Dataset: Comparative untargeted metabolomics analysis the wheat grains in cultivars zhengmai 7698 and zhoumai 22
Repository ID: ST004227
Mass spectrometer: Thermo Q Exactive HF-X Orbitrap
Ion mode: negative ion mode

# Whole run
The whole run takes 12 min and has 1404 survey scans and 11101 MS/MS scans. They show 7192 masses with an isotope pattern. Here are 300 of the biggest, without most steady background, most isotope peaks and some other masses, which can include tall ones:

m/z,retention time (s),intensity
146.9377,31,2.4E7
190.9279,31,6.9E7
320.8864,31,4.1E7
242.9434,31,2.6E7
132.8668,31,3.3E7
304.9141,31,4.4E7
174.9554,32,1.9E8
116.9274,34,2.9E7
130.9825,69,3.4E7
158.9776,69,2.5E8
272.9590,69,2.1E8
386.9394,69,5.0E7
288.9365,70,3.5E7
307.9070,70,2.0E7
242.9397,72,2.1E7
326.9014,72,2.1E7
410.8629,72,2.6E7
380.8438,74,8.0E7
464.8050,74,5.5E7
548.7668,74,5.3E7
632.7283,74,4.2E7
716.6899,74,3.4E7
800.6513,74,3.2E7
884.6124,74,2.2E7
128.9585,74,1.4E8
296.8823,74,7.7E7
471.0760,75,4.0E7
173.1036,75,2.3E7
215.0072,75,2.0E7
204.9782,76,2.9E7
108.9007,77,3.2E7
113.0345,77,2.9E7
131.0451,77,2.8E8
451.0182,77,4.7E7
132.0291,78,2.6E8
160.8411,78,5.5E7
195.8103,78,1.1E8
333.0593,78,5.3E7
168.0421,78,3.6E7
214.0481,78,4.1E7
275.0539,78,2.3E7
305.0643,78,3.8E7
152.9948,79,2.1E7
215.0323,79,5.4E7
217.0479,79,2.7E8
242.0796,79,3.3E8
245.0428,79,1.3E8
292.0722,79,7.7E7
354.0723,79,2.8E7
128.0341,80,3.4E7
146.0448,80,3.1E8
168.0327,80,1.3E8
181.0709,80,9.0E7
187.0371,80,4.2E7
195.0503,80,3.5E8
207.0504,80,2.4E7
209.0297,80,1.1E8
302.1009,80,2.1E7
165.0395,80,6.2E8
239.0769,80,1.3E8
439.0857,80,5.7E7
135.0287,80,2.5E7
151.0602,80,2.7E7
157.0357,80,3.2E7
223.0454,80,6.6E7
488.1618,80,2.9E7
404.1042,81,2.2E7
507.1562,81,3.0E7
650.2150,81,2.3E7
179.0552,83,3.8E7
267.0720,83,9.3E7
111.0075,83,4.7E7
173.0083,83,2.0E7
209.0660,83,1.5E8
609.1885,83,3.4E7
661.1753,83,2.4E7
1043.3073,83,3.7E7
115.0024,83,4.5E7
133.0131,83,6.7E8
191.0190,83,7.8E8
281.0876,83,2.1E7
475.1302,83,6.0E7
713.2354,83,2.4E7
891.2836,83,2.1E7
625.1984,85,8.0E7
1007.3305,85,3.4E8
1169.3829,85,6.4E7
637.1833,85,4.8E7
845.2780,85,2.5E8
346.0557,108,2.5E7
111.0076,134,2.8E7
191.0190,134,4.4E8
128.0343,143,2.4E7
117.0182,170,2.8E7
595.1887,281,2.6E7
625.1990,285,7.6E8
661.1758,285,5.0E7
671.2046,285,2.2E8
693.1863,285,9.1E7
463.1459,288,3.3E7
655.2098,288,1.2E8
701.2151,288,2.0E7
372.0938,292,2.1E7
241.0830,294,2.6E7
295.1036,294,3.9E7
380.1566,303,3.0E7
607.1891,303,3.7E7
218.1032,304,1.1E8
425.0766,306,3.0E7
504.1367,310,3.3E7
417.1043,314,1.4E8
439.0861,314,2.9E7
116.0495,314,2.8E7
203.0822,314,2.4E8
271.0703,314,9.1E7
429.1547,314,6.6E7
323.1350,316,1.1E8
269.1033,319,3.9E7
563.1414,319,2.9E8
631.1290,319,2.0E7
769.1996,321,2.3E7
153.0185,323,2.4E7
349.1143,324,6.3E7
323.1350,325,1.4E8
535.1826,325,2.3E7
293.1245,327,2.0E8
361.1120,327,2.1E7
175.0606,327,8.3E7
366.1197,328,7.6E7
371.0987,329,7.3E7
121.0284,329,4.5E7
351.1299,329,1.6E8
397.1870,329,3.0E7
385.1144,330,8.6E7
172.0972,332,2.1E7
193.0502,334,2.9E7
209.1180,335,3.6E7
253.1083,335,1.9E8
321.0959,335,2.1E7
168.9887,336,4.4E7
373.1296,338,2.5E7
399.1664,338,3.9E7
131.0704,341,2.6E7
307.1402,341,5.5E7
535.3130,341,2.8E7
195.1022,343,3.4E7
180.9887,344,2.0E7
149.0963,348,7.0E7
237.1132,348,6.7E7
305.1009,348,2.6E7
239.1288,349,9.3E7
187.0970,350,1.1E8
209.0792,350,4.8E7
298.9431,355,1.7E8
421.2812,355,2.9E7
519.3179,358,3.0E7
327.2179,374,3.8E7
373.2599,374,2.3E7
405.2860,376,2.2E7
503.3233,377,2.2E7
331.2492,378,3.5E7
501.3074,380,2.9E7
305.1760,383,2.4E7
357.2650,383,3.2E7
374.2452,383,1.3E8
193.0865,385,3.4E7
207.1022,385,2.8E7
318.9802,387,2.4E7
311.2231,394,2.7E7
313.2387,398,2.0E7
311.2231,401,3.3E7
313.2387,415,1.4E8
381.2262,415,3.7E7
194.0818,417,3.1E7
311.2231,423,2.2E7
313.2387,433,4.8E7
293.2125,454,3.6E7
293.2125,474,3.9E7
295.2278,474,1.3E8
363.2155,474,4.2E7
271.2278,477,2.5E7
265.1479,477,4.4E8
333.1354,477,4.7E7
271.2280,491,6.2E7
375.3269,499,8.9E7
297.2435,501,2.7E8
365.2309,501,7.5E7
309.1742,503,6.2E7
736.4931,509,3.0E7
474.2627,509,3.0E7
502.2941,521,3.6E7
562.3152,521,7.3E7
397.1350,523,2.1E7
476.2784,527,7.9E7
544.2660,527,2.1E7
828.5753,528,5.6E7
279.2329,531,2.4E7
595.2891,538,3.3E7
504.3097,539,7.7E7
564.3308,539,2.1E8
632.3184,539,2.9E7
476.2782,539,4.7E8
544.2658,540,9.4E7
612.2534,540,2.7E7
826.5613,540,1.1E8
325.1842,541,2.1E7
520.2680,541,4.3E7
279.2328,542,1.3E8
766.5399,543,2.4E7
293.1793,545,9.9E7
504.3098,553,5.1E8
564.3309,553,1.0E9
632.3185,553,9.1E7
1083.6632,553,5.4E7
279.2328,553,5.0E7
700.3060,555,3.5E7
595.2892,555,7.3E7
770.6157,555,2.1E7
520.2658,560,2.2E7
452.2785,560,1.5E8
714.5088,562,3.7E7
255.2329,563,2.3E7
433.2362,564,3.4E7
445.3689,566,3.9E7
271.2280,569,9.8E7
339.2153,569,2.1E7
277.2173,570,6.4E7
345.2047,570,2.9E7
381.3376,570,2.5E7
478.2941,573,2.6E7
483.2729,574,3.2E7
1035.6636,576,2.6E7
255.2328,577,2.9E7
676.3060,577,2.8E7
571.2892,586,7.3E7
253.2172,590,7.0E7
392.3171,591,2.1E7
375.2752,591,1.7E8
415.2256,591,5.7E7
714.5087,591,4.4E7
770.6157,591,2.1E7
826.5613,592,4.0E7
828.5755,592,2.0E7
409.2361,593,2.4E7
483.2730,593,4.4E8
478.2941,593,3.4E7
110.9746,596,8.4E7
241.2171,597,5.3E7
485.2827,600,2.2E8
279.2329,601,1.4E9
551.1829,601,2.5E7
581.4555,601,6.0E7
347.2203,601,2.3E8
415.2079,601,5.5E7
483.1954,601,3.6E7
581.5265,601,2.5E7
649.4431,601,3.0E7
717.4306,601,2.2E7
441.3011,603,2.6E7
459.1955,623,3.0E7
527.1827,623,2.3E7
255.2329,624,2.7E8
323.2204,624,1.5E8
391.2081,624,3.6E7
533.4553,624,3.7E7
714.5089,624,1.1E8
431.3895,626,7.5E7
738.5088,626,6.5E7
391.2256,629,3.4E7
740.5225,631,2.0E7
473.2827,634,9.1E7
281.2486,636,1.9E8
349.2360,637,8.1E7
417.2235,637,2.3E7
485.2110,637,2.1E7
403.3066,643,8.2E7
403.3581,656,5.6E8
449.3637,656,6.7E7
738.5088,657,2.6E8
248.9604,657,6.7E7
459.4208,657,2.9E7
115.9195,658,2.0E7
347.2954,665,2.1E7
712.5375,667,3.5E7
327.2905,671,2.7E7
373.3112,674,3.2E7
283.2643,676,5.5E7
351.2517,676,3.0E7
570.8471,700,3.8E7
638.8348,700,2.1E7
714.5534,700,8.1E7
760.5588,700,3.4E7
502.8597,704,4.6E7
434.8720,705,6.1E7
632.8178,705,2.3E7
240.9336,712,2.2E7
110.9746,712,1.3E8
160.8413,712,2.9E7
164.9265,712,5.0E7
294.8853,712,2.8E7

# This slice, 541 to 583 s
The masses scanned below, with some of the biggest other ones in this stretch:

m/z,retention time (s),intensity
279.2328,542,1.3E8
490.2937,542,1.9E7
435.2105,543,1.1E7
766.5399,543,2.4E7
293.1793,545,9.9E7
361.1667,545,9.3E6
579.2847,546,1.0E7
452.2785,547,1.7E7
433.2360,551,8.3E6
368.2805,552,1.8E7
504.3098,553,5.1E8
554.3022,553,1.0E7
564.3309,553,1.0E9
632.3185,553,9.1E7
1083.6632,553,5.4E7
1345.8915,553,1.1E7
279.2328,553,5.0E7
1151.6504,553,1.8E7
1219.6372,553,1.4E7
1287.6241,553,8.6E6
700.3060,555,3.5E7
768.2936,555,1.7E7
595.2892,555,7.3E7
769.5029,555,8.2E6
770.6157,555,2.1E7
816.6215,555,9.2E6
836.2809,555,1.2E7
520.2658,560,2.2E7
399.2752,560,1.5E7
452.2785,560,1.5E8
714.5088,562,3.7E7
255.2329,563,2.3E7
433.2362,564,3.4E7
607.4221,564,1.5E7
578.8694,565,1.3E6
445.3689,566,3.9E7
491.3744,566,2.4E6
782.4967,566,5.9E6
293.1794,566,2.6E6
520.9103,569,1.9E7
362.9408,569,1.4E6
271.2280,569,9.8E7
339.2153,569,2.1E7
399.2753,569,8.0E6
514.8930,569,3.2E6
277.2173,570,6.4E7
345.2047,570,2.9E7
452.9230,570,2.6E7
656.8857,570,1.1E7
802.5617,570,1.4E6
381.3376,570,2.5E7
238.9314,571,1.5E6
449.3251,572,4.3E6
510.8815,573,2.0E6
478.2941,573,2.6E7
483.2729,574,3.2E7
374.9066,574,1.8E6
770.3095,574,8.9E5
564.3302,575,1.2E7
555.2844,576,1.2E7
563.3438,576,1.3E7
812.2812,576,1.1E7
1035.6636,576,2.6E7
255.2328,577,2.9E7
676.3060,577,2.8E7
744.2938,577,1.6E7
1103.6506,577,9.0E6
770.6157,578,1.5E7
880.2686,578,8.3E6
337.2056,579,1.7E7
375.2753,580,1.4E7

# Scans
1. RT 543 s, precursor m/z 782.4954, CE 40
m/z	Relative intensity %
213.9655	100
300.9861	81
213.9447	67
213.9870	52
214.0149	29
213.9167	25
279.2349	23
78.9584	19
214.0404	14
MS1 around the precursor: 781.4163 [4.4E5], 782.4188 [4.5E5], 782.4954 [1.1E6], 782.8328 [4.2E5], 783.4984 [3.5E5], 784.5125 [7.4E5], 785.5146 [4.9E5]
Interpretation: Tentative composition C42H73NO10P-. This scan alone may not settle the call.

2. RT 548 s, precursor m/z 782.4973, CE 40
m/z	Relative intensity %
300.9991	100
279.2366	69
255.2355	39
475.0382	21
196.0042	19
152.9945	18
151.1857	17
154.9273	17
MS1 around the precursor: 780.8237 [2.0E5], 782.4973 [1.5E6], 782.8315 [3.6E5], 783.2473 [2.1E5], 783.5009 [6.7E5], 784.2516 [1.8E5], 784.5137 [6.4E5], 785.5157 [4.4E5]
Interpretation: Tentative composition C42H73NO10P-. This scan alone may not settle the call. Some main peaks are unassigned, so the spectrum may be mixed.

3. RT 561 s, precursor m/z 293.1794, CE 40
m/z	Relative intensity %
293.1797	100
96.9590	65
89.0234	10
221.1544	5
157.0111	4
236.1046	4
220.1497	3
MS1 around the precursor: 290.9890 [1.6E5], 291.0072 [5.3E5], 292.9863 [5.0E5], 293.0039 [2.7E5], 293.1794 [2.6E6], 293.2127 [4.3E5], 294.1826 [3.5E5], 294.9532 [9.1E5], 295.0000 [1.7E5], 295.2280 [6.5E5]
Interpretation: Ranked ion formulas (unconfirmed): C14H29O4S- 0.80. If right, neutral C14H30O4S, [M-H]-. If C14H29O4S-: peaks explained: 96.9590 HO4S-, 89.0234 C3H5O3-.

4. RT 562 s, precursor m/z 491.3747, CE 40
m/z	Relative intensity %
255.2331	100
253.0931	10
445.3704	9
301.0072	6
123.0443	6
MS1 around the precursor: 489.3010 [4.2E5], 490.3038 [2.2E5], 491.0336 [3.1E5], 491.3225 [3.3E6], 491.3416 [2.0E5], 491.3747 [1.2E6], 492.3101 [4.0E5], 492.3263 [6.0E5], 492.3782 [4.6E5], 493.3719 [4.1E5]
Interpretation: Tentative composition C30H51O5-. The spectrum may be mixed.

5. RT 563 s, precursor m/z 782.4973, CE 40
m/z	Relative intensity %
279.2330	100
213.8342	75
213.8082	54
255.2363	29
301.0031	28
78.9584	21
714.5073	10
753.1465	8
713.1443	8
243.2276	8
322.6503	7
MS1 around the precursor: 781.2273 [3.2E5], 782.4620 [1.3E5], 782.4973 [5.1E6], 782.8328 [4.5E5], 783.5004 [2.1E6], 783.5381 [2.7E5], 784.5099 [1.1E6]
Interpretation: Tentative composition C42H73NO10P-. Some main peaks are unassigned, so the spectrum may be mixed.

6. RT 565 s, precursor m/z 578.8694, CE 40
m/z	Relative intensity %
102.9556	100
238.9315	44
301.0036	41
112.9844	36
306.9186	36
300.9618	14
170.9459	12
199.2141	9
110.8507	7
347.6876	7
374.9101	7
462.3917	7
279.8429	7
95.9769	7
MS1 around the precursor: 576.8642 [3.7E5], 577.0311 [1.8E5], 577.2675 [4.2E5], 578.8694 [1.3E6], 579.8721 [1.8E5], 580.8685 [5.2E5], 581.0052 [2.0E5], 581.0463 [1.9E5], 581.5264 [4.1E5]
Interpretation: Likely inorganic or metal-containing ion. (p = 0.80)

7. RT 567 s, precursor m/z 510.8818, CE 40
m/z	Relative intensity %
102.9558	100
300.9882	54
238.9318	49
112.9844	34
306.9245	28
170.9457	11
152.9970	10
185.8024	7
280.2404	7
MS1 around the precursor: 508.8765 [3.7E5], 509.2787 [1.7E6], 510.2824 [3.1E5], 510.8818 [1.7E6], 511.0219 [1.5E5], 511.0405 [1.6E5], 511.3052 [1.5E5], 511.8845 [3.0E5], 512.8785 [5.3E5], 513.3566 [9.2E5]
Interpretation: Likely inorganic or metal-containing ion. (p = 0.80)

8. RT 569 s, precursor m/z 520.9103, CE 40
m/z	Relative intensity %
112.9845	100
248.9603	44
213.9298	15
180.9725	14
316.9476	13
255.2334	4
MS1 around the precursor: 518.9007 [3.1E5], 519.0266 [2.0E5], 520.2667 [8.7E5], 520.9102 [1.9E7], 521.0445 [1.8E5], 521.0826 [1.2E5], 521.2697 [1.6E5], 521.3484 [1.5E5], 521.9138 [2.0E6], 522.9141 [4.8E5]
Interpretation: Likely inorganic or metal-containing ion. (p = 0.80)

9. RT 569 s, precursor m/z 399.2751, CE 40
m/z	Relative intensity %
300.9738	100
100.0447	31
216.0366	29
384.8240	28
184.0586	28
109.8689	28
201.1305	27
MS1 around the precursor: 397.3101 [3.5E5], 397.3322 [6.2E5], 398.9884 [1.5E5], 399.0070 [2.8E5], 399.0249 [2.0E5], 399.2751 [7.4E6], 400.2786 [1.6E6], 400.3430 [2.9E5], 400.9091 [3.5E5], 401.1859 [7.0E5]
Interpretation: Tentative composition C22H39O6-. This scan alone may not settle the call. Some main peaks are unassigned, so the spectrum may be mixed.

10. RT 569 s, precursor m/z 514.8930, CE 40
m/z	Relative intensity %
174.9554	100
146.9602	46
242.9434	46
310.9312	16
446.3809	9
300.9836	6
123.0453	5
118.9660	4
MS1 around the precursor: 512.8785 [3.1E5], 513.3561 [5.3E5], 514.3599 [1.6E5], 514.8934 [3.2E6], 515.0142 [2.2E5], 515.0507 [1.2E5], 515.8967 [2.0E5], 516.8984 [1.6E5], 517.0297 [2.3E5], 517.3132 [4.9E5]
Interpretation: Likely inorganic or metal-containing ion. This scan alone may not settle the call. (p = 0.78)

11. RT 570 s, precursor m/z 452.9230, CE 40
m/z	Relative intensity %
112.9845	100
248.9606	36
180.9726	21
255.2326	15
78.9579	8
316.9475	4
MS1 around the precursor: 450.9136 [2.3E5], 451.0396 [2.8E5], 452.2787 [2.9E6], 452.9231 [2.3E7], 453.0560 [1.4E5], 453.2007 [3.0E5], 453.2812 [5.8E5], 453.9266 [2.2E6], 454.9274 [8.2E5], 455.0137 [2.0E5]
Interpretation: Likely inorganic or metal-containing ion. (p = 0.80)

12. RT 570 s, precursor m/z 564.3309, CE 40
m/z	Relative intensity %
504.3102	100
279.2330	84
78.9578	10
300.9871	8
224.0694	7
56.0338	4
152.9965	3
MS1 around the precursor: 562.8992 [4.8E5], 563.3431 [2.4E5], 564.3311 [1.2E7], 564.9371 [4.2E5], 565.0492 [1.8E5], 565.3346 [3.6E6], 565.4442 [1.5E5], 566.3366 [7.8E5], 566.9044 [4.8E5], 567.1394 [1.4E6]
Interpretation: Composition C27H51NO9P-; not identified further. This scan alone may not settle the call.

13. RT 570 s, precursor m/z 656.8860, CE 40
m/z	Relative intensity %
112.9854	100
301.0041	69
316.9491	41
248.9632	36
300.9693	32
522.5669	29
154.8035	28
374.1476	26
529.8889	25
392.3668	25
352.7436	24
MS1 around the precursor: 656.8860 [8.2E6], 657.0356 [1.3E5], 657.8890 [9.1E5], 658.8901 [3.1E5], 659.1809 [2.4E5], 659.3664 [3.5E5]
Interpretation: Likely inorganic or metal-containing ion. (p = 0.65)

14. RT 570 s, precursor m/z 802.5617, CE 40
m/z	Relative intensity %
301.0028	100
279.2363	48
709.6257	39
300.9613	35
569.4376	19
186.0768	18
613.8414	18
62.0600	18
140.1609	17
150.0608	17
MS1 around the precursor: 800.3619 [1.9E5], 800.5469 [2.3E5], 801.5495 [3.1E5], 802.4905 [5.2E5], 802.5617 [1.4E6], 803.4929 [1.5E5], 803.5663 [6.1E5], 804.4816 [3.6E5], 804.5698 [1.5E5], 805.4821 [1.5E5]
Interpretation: Tentative composition C43H81NO10P-.

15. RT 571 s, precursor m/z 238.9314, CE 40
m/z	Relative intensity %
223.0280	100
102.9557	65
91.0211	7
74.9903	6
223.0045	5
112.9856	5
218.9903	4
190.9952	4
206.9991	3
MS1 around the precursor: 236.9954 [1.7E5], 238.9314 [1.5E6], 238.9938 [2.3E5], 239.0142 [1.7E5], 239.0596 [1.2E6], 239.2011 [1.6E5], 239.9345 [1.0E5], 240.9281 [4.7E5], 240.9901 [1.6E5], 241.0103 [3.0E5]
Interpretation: Reads as salt cluster ion (C3H3O6ClNa3-). This scan alone may not settle the call. (p = 0.92) The spectrum may be mixed.

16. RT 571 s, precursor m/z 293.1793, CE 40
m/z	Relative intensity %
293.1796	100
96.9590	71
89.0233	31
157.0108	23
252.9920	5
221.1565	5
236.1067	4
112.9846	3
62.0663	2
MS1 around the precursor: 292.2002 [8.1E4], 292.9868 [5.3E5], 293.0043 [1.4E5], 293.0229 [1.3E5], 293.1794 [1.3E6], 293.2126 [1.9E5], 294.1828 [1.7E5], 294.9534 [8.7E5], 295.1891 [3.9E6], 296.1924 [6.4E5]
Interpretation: Ranked ion formulas (unconfirmed): C14H29O4S- 0.80. If right, neutral C14H30O4S, [M-H]-. If C14H29O4S-: fragments: 221.1565 C11H25O2S-, 96.9590 HO4S-, 89.0233 C3H5O3-.

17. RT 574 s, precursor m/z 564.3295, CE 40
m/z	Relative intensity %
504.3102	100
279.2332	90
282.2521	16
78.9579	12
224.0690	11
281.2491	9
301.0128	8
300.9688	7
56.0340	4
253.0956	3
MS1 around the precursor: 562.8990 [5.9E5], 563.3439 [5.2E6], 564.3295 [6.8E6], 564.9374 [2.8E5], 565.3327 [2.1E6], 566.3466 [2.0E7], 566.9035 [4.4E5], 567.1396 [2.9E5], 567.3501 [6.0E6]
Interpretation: Composition C27H51NO9P-; not identified further. This scan alone may not settle the call.

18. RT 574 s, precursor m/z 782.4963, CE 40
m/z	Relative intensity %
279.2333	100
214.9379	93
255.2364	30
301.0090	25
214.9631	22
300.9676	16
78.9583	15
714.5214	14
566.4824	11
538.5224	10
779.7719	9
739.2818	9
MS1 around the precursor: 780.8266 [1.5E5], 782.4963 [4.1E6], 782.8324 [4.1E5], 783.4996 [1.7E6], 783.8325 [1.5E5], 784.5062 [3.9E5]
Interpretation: Tentative composition C42H73NO10P-. This scan alone may not settle the call.

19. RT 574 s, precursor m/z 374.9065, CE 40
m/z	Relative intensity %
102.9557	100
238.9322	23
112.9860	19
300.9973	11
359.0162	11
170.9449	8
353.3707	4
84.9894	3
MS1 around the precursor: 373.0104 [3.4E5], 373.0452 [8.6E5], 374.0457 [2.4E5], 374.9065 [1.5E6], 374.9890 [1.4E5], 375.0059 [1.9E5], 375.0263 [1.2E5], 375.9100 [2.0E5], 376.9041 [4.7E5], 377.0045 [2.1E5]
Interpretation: Reads as salt cluster ion (C5H5O10ClNa5-). This scan alone may not settle the call. (p = 0.95)

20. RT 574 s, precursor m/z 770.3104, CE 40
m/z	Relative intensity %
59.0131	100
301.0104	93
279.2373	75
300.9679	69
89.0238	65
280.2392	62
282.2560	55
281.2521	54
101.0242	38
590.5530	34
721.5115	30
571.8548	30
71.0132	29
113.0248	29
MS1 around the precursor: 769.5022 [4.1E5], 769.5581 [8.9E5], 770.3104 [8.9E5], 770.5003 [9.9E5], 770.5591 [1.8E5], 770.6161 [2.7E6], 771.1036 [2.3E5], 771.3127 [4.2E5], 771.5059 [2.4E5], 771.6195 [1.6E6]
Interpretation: Not annotated. The spectrum may be mixed.

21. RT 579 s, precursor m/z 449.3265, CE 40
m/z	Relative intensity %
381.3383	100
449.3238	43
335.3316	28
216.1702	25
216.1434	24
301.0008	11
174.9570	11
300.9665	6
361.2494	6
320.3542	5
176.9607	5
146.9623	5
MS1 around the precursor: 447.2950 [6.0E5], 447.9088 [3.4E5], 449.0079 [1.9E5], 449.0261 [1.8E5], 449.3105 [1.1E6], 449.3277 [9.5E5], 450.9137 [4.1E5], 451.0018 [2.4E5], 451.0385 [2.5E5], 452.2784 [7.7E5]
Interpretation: Tentative composition C25H46NaO5-. Another ion of the same compound would help confirm this. The spectrum may be mixed.

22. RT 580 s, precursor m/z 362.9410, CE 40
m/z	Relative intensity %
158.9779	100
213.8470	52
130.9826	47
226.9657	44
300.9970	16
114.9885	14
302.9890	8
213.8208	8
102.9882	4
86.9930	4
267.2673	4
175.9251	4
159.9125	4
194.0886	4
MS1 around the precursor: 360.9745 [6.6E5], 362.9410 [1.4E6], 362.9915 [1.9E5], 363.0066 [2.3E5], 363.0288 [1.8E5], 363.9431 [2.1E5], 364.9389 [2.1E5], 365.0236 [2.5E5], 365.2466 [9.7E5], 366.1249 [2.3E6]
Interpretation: Likely inorganic or metal-containing ion. (p = 0.80)

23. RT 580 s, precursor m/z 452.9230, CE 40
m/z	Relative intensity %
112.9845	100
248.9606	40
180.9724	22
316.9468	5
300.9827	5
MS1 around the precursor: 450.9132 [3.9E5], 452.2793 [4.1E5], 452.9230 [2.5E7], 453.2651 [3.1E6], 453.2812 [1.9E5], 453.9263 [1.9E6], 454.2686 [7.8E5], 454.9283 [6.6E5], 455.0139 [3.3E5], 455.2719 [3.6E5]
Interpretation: Likely inorganic or metal-containing ion. (p = 0.80)

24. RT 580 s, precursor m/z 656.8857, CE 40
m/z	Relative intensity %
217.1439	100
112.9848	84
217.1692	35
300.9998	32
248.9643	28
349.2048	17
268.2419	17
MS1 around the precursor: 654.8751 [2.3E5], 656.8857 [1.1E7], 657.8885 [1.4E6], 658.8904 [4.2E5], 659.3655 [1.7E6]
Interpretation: Likely inorganic or metal-containing ion. This scan alone may not settle the call. (p = 0.78)

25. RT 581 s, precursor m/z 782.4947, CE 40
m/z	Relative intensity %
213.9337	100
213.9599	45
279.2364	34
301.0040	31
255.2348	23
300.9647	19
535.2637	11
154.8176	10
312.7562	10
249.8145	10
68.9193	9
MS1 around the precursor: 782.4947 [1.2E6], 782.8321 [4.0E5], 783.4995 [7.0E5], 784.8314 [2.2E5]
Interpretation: Tentative composition C42H73NO10P-. This scan alone may not settle the call. Some main peaks are unassigned, so the spectrum may be mixed.

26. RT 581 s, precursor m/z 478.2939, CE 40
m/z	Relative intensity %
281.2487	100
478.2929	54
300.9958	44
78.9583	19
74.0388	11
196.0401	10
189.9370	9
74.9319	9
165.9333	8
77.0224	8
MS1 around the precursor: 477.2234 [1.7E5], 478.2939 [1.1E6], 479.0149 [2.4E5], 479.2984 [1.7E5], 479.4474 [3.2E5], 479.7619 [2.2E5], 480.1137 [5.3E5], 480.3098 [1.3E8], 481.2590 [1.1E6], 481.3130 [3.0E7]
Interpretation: Composition C23H45NO7P-; not identified further.

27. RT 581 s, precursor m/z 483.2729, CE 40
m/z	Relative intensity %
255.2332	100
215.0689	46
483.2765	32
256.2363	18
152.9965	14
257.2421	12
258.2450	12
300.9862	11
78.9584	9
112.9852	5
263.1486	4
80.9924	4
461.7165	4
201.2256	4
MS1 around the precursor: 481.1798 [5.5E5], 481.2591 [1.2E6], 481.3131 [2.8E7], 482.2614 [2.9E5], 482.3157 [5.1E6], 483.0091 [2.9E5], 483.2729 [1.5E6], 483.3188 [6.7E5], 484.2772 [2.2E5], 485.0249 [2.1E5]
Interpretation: Tentative composition C22H44O9P-. This scan alone may not settle the call.

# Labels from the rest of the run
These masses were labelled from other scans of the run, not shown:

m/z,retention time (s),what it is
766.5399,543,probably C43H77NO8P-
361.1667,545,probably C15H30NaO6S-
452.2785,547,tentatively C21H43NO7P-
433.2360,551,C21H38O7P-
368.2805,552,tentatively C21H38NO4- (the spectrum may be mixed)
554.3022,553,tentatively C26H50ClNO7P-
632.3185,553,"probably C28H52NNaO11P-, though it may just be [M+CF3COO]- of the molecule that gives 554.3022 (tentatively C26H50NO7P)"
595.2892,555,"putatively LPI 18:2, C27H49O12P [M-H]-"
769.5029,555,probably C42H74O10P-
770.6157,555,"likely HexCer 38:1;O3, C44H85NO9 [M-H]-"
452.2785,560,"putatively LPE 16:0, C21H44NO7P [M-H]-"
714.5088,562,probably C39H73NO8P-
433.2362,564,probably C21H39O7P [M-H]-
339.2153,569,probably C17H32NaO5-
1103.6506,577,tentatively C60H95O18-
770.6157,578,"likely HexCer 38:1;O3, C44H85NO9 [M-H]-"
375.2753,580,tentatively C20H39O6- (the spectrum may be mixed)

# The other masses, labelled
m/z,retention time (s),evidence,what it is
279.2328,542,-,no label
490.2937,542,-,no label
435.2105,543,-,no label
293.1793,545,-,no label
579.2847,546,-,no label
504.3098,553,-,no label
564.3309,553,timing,probably [M+HCOO]- of the molecule that gives 554.3022 (tentatively C26H50NO7P)
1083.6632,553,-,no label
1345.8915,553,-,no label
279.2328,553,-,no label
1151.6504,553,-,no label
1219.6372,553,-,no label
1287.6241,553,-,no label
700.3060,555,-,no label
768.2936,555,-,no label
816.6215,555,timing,probably [M+HCOO]- of the molecule that gives 770.6157 (likely HexCer 38:1;O3)
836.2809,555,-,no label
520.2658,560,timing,probably [M-H+HCOONa]- of the molecule that gives 452.2785 (putatively LPE 16:0)
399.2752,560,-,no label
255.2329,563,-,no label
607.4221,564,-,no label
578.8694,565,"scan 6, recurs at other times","probably an inorganic or metal-containing ion (perhaps background, or a peak's tail)"
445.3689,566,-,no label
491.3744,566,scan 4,tentatively C30H51O5- (the spectrum may be mixed)
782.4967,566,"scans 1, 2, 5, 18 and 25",tentatively C42H73NO10P-
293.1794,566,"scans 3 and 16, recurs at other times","no label (perhaps background, or a peak's tail)"
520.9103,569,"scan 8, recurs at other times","probably an inorganic or metal-containing ion (perhaps background, or a peak's tail)"
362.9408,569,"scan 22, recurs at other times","probably an inorganic or metal-containing ion (perhaps background, or a peak's tail)"
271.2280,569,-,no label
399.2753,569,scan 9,tentatively C22H39O6- (the spectrum may be mixed)
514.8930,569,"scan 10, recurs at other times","probably an inorganic or metal-containing ion (perhaps background, or a peak's tail)"
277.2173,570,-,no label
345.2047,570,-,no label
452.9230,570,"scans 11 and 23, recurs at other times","probably an inorganic or metal-containing ion (perhaps background, or a peak's tail)"
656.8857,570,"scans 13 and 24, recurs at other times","probably an inorganic or metal-containing ion (perhaps background, or a peak's tail)"
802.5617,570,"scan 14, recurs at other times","tentatively C43H81NO10P- (perhaps background, or a peak's tail)"
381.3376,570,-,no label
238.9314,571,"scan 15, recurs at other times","probably a salt cluster ion (perhaps background, or a peak's tail)"
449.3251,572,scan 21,tentatively C25H46NaO5- (the spectrum may be mixed)
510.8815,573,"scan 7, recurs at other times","probably an inorganic or metal-containing ion (perhaps background, or a peak's tail)"
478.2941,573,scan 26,probably C23H45NO7P-
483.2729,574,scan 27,tentatively C22H44O9P-
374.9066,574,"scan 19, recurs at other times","probably a salt cluster ion (perhaps background, or a peak's tail)"
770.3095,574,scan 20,no label
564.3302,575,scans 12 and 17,probably C27H51NO9P-
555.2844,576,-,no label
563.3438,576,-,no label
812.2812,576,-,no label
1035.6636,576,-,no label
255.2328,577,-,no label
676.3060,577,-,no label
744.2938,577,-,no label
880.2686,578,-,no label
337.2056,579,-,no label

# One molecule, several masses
- At 553 s, 2 masses probably come from one molecule, C26H50NO7P: 554.3022 [M+Cl]- and 564.3309 [M+HCOO]-.
- At 555 s, 2 masses probably come from one molecule, likely HexCer 38:1;O3 (C44H85NO9): 770.6157 [M-H]- and 816.6215 [M+HCOO]-.
- At 560 s, 2 masses probably come from one molecule, putatively LPE 16:0 (C21H44NO7P): 452.2785 [M-H]- and 520.2658 [M-H+HCOONa]-.